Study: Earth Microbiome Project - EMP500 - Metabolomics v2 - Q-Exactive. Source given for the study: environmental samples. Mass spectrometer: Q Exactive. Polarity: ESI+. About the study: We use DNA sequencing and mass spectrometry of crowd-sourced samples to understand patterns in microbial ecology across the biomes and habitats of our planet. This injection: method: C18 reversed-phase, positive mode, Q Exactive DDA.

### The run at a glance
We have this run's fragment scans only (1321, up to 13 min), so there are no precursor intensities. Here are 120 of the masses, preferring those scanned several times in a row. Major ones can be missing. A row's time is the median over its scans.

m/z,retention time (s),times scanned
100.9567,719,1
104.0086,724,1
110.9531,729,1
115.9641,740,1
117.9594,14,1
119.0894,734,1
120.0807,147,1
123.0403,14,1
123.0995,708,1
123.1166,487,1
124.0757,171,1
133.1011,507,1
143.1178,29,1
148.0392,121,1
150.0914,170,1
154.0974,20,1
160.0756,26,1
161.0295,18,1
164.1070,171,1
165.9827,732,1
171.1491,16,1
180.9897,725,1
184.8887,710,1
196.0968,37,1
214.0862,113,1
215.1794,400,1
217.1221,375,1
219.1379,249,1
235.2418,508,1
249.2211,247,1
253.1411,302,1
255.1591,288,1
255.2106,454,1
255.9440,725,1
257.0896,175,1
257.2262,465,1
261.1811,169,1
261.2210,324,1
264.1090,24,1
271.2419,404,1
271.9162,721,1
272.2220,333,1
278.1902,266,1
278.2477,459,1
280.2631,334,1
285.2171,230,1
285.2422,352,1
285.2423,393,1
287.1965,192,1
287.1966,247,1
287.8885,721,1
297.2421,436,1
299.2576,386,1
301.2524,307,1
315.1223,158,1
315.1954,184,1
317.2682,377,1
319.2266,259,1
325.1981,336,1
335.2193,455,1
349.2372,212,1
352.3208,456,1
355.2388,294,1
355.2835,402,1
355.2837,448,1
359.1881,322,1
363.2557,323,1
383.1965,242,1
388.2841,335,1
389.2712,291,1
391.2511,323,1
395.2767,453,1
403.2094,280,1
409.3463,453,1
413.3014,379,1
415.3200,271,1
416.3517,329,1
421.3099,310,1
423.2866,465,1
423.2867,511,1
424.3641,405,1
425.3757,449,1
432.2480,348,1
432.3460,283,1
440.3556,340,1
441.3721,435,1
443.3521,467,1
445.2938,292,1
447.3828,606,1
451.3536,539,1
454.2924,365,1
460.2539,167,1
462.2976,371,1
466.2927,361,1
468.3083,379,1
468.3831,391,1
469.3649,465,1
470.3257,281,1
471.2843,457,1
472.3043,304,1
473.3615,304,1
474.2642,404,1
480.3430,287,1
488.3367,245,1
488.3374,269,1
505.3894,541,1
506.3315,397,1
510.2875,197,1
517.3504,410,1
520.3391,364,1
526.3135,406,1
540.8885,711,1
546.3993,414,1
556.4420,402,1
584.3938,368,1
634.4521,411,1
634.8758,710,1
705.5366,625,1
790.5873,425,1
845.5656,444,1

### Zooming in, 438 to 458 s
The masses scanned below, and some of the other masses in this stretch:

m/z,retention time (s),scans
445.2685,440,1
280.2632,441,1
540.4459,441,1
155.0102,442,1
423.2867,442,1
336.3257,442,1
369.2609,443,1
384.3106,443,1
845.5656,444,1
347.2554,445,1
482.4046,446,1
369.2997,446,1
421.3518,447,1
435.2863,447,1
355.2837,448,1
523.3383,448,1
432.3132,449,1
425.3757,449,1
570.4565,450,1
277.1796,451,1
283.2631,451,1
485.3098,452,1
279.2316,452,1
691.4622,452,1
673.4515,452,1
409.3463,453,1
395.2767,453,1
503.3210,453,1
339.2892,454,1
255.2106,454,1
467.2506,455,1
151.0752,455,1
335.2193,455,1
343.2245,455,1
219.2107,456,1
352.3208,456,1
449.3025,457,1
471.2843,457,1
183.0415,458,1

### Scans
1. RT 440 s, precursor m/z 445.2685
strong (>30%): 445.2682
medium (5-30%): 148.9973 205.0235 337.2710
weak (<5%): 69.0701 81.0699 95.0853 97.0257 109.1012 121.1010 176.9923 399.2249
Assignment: Ion C21H43NaO6P+, likely [M+Na]+ of C21H43O6P; structure open. (p = 0.99).
Possible structures for C21H43O6P [M+Na]+ (probability): CCCCCCCCCCCCCCCC1OCC(COP(=O)(O)OCC)O1 (in silico) 0.11; CCCCCCCCCCCCCCCC1OCC(COP(=O)(OC)OC)O1 0.09; CCCCCCCCCCCCCCC=COCC(O)COP(=O)(O)OCC (in silico) 0.04; something else 0.76
Peaks: 445.2682 C21H43NaO6P+ (precursor); 337.2710 C19H38NaO3+; 205.0235 C5H11NaO5P+; 176.9923 C3H7NaO5P+; 148.9973 C2H7NaO4P+; 109.1012 C8H13+; 97.0257 C3H6NaO2+; 95.0853 C7H11+; 81.0699 C6H9+

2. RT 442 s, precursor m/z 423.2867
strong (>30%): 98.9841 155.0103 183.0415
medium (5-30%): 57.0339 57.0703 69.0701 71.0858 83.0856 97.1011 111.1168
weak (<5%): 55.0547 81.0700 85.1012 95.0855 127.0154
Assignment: Appears at about the same time as scan 1, and together they fit one molecule, C21H43O6P, as [M+Na]+ there and [M+H]+ here. Likely the lipid LPA O-18:1 (C21H43O6P, [M+H]+). (p = 0.75).
Peaks: 183.0415 C5H12O5P+; 155.0103 C3H8O5P+; 127.0154 C2H8O4P+; 111.1168 C8H15+; 98.9841 H4O4P+; 97.1011 C7H13+; 95.0855 C7H11+; 85.1012 C6H13+; 83.0856 C6H11+; 81.0700 C6H9+; 71.0858 C5H11+; 69.0701 C5H9+; 57.0703 C4H9+; 57.0339 C3H5O+

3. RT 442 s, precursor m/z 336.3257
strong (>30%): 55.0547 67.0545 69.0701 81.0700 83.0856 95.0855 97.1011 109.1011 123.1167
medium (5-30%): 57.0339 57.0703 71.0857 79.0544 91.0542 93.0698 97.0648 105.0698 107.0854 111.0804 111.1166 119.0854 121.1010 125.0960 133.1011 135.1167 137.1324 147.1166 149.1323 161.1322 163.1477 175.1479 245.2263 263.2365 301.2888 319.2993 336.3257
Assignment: The ion is C22H42NO+. (p = 0.99).
Peaks: 336.3257 C22H42NO+ (precursor); 319.2993 C22H39O+ (loss of NH3); 301.2888 C22H37+ (loss of H2O + NH3); 263.2365 C18H31O+ (loss of C4H11N); 175.1479 C13H19+; 163.1477 C12H19+; 161.1322 C12H17+; 149.1323 C11H17+; 147.1166 C11H15+; 137.1324 C10H17+; 135.1167 C10H15+; 133.1011 C10H13+; 125.0960 C8H13O+; 123.1167 C9H15+; 119.0854 C9H11+; 111.1166 C8H15+; 111.0804 C7H11O+; 109.1011 C8H13+; 107.0854 C8H11+; 105.0698 C8H9+; 97.1011 C7H13+; 97.0648 C6H9O+; 95.0855 C7H11+; 93.0698 C7H9+; 91.0542 C7H7+; 83.0856 C6H11+; 81.0700 C6H9+; 79.0544 C6H7+; 71.0857 C5H11+; 69.0701 C5H9+; 67.0545 C5H7+; 57.0703 C4H9+; 57.0339 C3H5O+; 55.0547 C4H7+

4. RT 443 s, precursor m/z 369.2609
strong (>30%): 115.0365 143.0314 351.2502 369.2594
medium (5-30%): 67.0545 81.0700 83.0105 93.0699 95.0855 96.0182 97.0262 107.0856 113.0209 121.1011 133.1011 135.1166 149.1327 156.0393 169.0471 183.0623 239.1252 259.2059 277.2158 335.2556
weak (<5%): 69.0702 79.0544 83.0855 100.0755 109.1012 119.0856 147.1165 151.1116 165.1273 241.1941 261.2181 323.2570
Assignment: Losses from the precursor: H2O to 351.2502. Low-mass fragments fit 149.1327 C11H17+, 135.1166 C10H15+, 133.1011 C10H13+, 107.0856 C8H11+, 95.0855 C7H11+, 93.0699 C7H9+, 81.0700 C6H9+, 67.0545 C5H7+. Tentative formulas, best first: C19H38NaO5+, score 0.49.

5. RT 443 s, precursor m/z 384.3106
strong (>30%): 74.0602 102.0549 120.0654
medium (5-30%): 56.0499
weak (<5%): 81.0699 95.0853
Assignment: The ion is C22H42NO4+. (p = 1.00).
Peaks: 120.0654 C4H10NO3+; 102.0549 C4H8NO2+; 74.0602 C3H8NO+; 56.0499 C3H6N+

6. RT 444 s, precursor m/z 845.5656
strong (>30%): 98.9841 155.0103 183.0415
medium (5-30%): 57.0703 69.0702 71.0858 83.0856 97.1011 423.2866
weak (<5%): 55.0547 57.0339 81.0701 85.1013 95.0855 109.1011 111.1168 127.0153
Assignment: Appears at about the same time as scan 2, and the two masses fit one molecule, C21H43O6P, as [M+H]+ there and [2M+H]+ here. Tentatively the lipid LPA O-18:1 (C21H43O6P, [2M+H]+). This ion alone may not settle the call. (p = 0.66).
Peaks: 423.2866 C21H44O6P+; 183.0415 C5H12O5P+; 155.0103 C3H8O5P+; 127.0153 C2H8O4P+; 111.1168 C8H15+; 98.9841 H4O4P+; 97.1011 C7H13+; 95.0855 C7H11+; 83.0856 C6H11+; 71.0858 C5H11+; 69.0702 C5H9+; 57.0703 C4H9+; 57.0339 C3H5O+

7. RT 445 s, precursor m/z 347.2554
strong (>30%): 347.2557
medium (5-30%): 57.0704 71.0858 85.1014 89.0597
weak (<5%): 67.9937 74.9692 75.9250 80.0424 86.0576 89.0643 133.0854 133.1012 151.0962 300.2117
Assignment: The ion is C20H36NaO3+. This ion alone may not settle the call. (p = 0.97).
Peaks: 347.2557 C20H36NaO3+ (precursor); 133.1012 C10H13+; 85.1014 C6H13+; 71.0858 C5H11+; 57.0704 C4H9+

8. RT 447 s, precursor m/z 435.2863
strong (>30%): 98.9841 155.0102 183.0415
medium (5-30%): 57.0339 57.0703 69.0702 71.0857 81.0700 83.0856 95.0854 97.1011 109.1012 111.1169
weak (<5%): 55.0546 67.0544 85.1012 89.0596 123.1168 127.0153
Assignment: Ion C22H44O6P+, likely [M+H]+ of C22H43O6P; structure open. A better scan would help confirm this. (p = 0.91).
Possible structures for C22H43O6P [M+H]+ (probability): CCCCCCCCC=CCCCCCCC=COCC(O)COP(=O)(O)OC (in silico) 0.13; something else 0.87
Peaks: 183.0415 C5H12O5P+; 155.0102 C3H8O5P+; 127.0153 C2H8O4P+; 111.1169 C8H15+; 109.1012 C8H13+; 98.9841 H4O4P+; 97.1011 C7H13+; 95.0854 C7H11+; 83.0856 C6H11+; 81.0700 C6H9+; 71.0857 C5H11+; 69.0702 C5H9+; 57.0703 C4H9+; 57.0339 C3H5O+

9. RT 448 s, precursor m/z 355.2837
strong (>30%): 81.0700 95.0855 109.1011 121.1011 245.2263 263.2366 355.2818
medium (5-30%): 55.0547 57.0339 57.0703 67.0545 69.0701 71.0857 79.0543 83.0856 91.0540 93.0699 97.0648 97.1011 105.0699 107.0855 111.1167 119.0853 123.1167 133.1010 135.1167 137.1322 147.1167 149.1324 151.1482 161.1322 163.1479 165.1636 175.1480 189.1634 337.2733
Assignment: [M+H]+ of MG 18:2, C21H38O4; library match, given at the level the spectrum supports. Double-bond position and branching are not determined.
Peaks: 355.2818 C21H39O4+ (precursor); 337.2733 C21H37O3+ (loss of H2O); 263.2366 C18H31O+ (loss of C3H8O3); 245.2263 C18H29+; 189.1634 C14H21+; 175.1480 C13H19+; 165.1636 C12H21+; 163.1479 C12H19+; 161.1322 C12H17+; 151.1482 C11H19+; 149.1324 C11H17+; 147.1167 C11H15+; 137.1322 C10H17+; 135.1167 C10H15+; 133.1010 C10H13+; 123.1167 C9H15+; 119.0853 C9H11+; 111.1167 C8H15+; 109.1011 C8H13+; 107.0855 C8H11+; 105.0699 C8H9+; 97.1011 C7H13+; 97.0648 C6H9O+; 95.0855 C7H11+; 93.0699 C7H9+; 91.0540 C7H7+; 83.0856 C6H11+; 81.0700 C6H9+; 79.0543 C6H7+

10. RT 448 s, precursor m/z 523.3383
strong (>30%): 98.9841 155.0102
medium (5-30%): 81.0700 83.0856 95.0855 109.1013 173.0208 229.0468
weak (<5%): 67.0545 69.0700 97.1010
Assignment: Best ion formula, uncertain: C26H52O8P+. (p = 0.74).
Peaks: 229.0468 C6H14O7P+; 173.0208 C3H10O6P+; 155.0102 C3H8O5P+; 109.1013 C8H13+; 98.9841 H4O4P+; 95.0855 C7H11+; 83.0856 C6H11+; 81.0700 C6H9+; 69.0700 C5H9+

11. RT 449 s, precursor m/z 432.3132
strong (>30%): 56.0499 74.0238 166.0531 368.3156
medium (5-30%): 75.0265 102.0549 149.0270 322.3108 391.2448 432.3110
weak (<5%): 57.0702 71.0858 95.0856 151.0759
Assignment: Ion C23H46NO4S+, likely [M+H]+ of C23H45NO4S; structure open. (p = 0.99).
Possible structures for C23H45NO4S [M+H]+ (probability): 4-methylsulfinyl-2-(octadecanoylamino)butanoic acid, CCCCCCCCCCCCCCCCCC(=O)NC(CCS(C)=O)C(=O)O (in silico) 0.17; something else 0.83
Peaks: 432.3110 C23H46NO4S+ (precursor); 368.3156 C22H42NO3+ (loss of CH4OS); 322.3108 C21H40NO+; 166.0531 C5H12NO3S+; 149.0270 C5H9O3S+; 102.0549 C4H8NO2+; 75.0265 C3H7S+; 74.0238 C2H4NO2+; 56.0499 C3H6N+

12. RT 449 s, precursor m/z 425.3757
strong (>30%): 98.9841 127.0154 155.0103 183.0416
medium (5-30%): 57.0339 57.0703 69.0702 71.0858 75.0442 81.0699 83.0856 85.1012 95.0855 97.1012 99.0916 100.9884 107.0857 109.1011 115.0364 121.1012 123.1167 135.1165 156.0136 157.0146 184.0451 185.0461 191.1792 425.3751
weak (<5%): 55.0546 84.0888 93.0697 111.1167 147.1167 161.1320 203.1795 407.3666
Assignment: Low-mass fragments fit 135.1165 C10H15+, 123.1167 C9H15+, 109.1011 C8H13+, 107.0857 C8H11+, 99.0916 C5H11N2+, 97.1012 C7H13+, 95.0855 C7H11+, 85.1012 C6H13+, 83.0856 C6H11+, 81.0699 C6H9+, 75.0442 C3H7O2+, 71.0858 C5H11+, 69.0702 C5H9+, 57.0703 C4H9+, 57.0339 C3H5O+.

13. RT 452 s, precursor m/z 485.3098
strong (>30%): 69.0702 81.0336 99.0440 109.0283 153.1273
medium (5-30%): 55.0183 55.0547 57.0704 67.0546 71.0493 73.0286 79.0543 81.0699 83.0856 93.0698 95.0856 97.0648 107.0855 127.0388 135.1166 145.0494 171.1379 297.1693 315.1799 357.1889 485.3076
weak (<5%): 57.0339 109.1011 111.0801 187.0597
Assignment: Best ion formula, uncertain: C26H45O8+. (p = 0.52).
Peaks: 485.3076 C26H45O8+ (precursor); 315.1799 C16H27O6+; 297.1693 C16H25O5+; 187.0597 C8H11O5+; 171.1379 C10H19O2+; 153.1273 C10H17O+; 145.0494 C6H9O4+; 135.1166 C10H15+; 127.0388 C6H7O3+; 111.0801 C7H11O+; 109.1011 C8H13+; 109.0283 C6H5O2+; 107.0855 C8H11+; 99.0440 C5H7O2+; 97.0648 C6H9O+; 95.0856 C7H11+; 93.0698 C7H9+; 83.0856 C6H11+; 81.0699 C6H9+; 81.0336 C5H5O+; 79.0543 C6H7+; 73.0286 C3H5O2+; 71.0493 C4H7O+; 69.0702 C5H9+; 67.0546 C5H7+; 57.0704 C4H9+; 57.0339 C3H5O+; 55.0547 C4H7+; 55.0183 C3H3O+

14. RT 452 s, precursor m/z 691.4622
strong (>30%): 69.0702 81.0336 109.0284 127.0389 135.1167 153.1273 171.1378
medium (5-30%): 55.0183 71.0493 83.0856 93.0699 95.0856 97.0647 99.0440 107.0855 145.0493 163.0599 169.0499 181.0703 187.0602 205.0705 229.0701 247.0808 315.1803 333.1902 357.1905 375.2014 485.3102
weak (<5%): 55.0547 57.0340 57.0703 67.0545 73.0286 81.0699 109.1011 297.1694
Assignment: Ion C36H67O12+, likely [M+H]+ of C36H66O12; structure open. (p = 0.93).
Peaks: 485.3102 C26H45O8+; 375.2014 C18H31O8+; 357.1905 C18H29O7+; 333.1902 C16H29O7+; 315.1803 C16H27O6+; 297.1694 C16H25O5+; 247.0808 C10H15O7+; 229.0701 C10H13O6+; 205.0705 C8H13O6+; 187.0602 C8H11O5+; 181.0703 C6H13O6+; 171.1378 C10H19O2+; 169.0499 C8H9O4+; 163.0599 C6H11O5+; 153.1273 C10H17O+; 145.0493 C6H9O4+; 135.1167 C10H15+; 127.0389 C6H7O3+; 109.1011 C8H13+; 109.0284 C6H5O2+; 107.0855 C8H11+; 99.0440 C5H7O2+; 97.0647 C6H9O+; 95.0856 C7H11+; 93.0699 C7H9+; 83.0856 C6H11+; 81.0699 C6H9+; 81.0336 C5H5O+; 71.0493 C4H7O+; 69.0702 C5H9+; 55.0183 C3H3O+

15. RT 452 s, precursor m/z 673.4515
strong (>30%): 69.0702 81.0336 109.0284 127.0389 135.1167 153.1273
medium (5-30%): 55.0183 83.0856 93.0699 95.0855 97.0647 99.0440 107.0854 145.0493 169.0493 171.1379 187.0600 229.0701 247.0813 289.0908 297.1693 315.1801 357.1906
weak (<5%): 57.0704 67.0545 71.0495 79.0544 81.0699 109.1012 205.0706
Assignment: Appears at about the same time as scan 14, and the two masses fit one molecule, C36H66O12, as [M+H]+ there and [M+H-H2O]+ here. So this ion is probably C36H65O11+.
Peaks: 357.1906 C18H29O7+; 315.1801 C16H27O6+; 297.1693 C16H25O5+; 289.0908 C12H17O8+; 247.0813 C10H15O7+; 229.0701 C10H13O6+; 205.0706 C8H13O6+; 187.0600 C8H11O5+; 171.1379 C10H19O2+; 169.0493 C8H9O4+; 153.1273 C10H17O+; 145.0493 C6H9O4+; 135.1167 C10H15+; 127.0389 C6H7O3+; 109.0284 C6H5O2+; 107.0854 C8H11+; 99.0440 C5H7O2+; 97.0647 C6H9O+; 95.0855 C7H11+; 93.0699 C7H9+; 83.0856 C6H11+; 81.0699 C6H9+; 81.0336 C5H5O+; 71.0495 C4H7O+; 69.0702 C5H9+; 67.0545 C5H7+; 55.0183 C3H3O+

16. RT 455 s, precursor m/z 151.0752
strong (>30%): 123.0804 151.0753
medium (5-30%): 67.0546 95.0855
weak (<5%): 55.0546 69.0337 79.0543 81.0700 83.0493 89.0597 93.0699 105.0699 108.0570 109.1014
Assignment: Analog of 4-Methylcatechol (Cc1ccc(O)c(O)c1); mass difference +26.0157, +C2H2. 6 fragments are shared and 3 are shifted. Likely C9H10O2, observed as [M+H]+. Reads as C2H2 more (two carbons and a double bond). The formula is firmer than the structure.
Peaks: 151.0753 C9H11O2+ (precursor); 123.0804 C8H11O+ (loss of CO); 105.0699 C8H9+ (loss of CH2O2); 95.0855 C7H11+ (loss of C2O2); 93.0699 C7H9+ (loss of C2H2O2); 83.0493 C5H7O+ (loss of C4H4O); 81.0700 C6H9+ (loss of C3H2O2); 79.0543 C6H7+ (loss of C3H4O2); 69.0337 C4H5O+ (loss of C5H6O); 67.0546 C5H7+ (loss of C4H4O2); 55.0546 C4H7+ (loss of C5H4O2)

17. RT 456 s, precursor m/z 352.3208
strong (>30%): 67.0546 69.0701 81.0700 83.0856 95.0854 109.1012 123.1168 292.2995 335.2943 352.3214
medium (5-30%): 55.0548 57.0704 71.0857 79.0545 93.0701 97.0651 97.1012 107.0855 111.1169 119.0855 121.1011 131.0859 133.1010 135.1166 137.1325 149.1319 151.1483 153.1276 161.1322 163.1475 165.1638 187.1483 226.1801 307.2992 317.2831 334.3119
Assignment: The ion is C22H42NO2+. (p = 0.91).
Peaks: 352.3214 C22H42NO2+ (precursor); 335.2943 C22H39O2+ (loss of NH3); 317.2831 C22H37O+ (loss of H2O + NH3); 307.2992 C21H39O+ (loss of CH3NO); 292.2995 C20H38N+ (loss of C2H4O2); 226.1801 C13H24NO2+; 187.1483 C14H19+; 165.1638 C12H21+; 163.1475 C12H19+; 161.1322 C12H17+; 153.1276 C10H17O+; 151.1483 C11H19+; 149.1319 C11H17+; 137.1325 C10H17+; 135.1166 C10H15+; 133.1010 C10H13+; 131.0859 C10H11+; 123.1168 C9H15+; 119.0855 C9H11+; 111.1169 C8H15+; 109.1012 C8H13+; 107.0855 C8H11+; 97.1012 C7H13+; 97.0651 C6H9O+; 95.0854 C7H11+; 93.0701 C7H9+; 83.0856 C6H11+; 81.0700 C6H9+; 79.0545 C6H7+; 71.0857 C5H11+; 69.0701 C5H9+; 67.0546 C5H7+; 57.0704 C4H9+; 55.0548 C4H7+

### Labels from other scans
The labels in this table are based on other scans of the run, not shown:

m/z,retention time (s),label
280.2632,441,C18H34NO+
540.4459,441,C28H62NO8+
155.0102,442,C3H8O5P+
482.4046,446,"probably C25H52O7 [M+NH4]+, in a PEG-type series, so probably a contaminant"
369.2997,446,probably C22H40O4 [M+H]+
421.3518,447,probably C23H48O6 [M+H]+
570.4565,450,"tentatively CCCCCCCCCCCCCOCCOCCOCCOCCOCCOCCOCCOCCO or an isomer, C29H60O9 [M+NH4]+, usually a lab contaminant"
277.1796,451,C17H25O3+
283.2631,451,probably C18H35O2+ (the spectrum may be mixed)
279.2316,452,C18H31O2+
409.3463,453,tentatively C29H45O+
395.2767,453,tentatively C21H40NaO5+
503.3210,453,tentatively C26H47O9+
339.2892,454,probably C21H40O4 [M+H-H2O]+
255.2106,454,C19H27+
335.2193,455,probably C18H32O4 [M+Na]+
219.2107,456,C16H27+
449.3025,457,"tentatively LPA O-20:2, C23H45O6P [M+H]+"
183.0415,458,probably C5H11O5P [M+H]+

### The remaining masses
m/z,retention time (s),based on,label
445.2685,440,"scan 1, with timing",probably [M+Na]+ of the molecule that gives 423.2867 (likely LPA O-18:1)
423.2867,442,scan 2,"likely LPA O-18:1, C21H43O6P [M+H]+"
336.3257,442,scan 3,C22H42NO+
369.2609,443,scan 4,unlabelled
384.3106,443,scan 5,C22H42NO4+
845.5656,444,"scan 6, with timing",probably [2M+H]+ of the molecule that gives 423.2867 (likely LPA O-18:1)
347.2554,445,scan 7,probably C20H36NaO3+
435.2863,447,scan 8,probably C22H43O6P [M+H]+
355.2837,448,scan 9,"putatively MG 18:2, C21H38O4 [M+H]+"
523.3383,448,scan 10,tentatively C26H52O8P+
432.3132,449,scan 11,probably C23H45NO4S [M+H]+
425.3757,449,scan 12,unlabelled
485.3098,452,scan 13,tentatively C26H45O8+
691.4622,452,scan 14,probably C36H66O12 [M+H]+
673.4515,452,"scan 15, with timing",probably [M+H-H2O]+ of the molecule that gives 691.4622 (C36H66O12)
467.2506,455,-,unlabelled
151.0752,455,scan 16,probably C9H10O2 [M+H]+
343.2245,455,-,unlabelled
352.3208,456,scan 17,C22H42NO2+
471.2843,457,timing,probably [M+Na]+ of the molecule that gives 449.3025 (tentatively LPA O-20:2)

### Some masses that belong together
- At 442 s, 3 masses probably come from one molecule, likely LPA O-18:1 (C21H43O6P): 423.2867 [M+H]+, 445.2685 [M+Na]+ and 845.5656 [2M+H]+.
- At 452 s, 2 masses probably come from one molecule, C36H66O12: 691.4622 [M+H]+ and 673.4515 [M+H-H2O]+.
- At 457 s, 2 masses probably come from one molecule, tentatively LPA O-20:2 (C23H45O6P): 449.3025 [M+H]+ and 471.2843 [M+Na]+.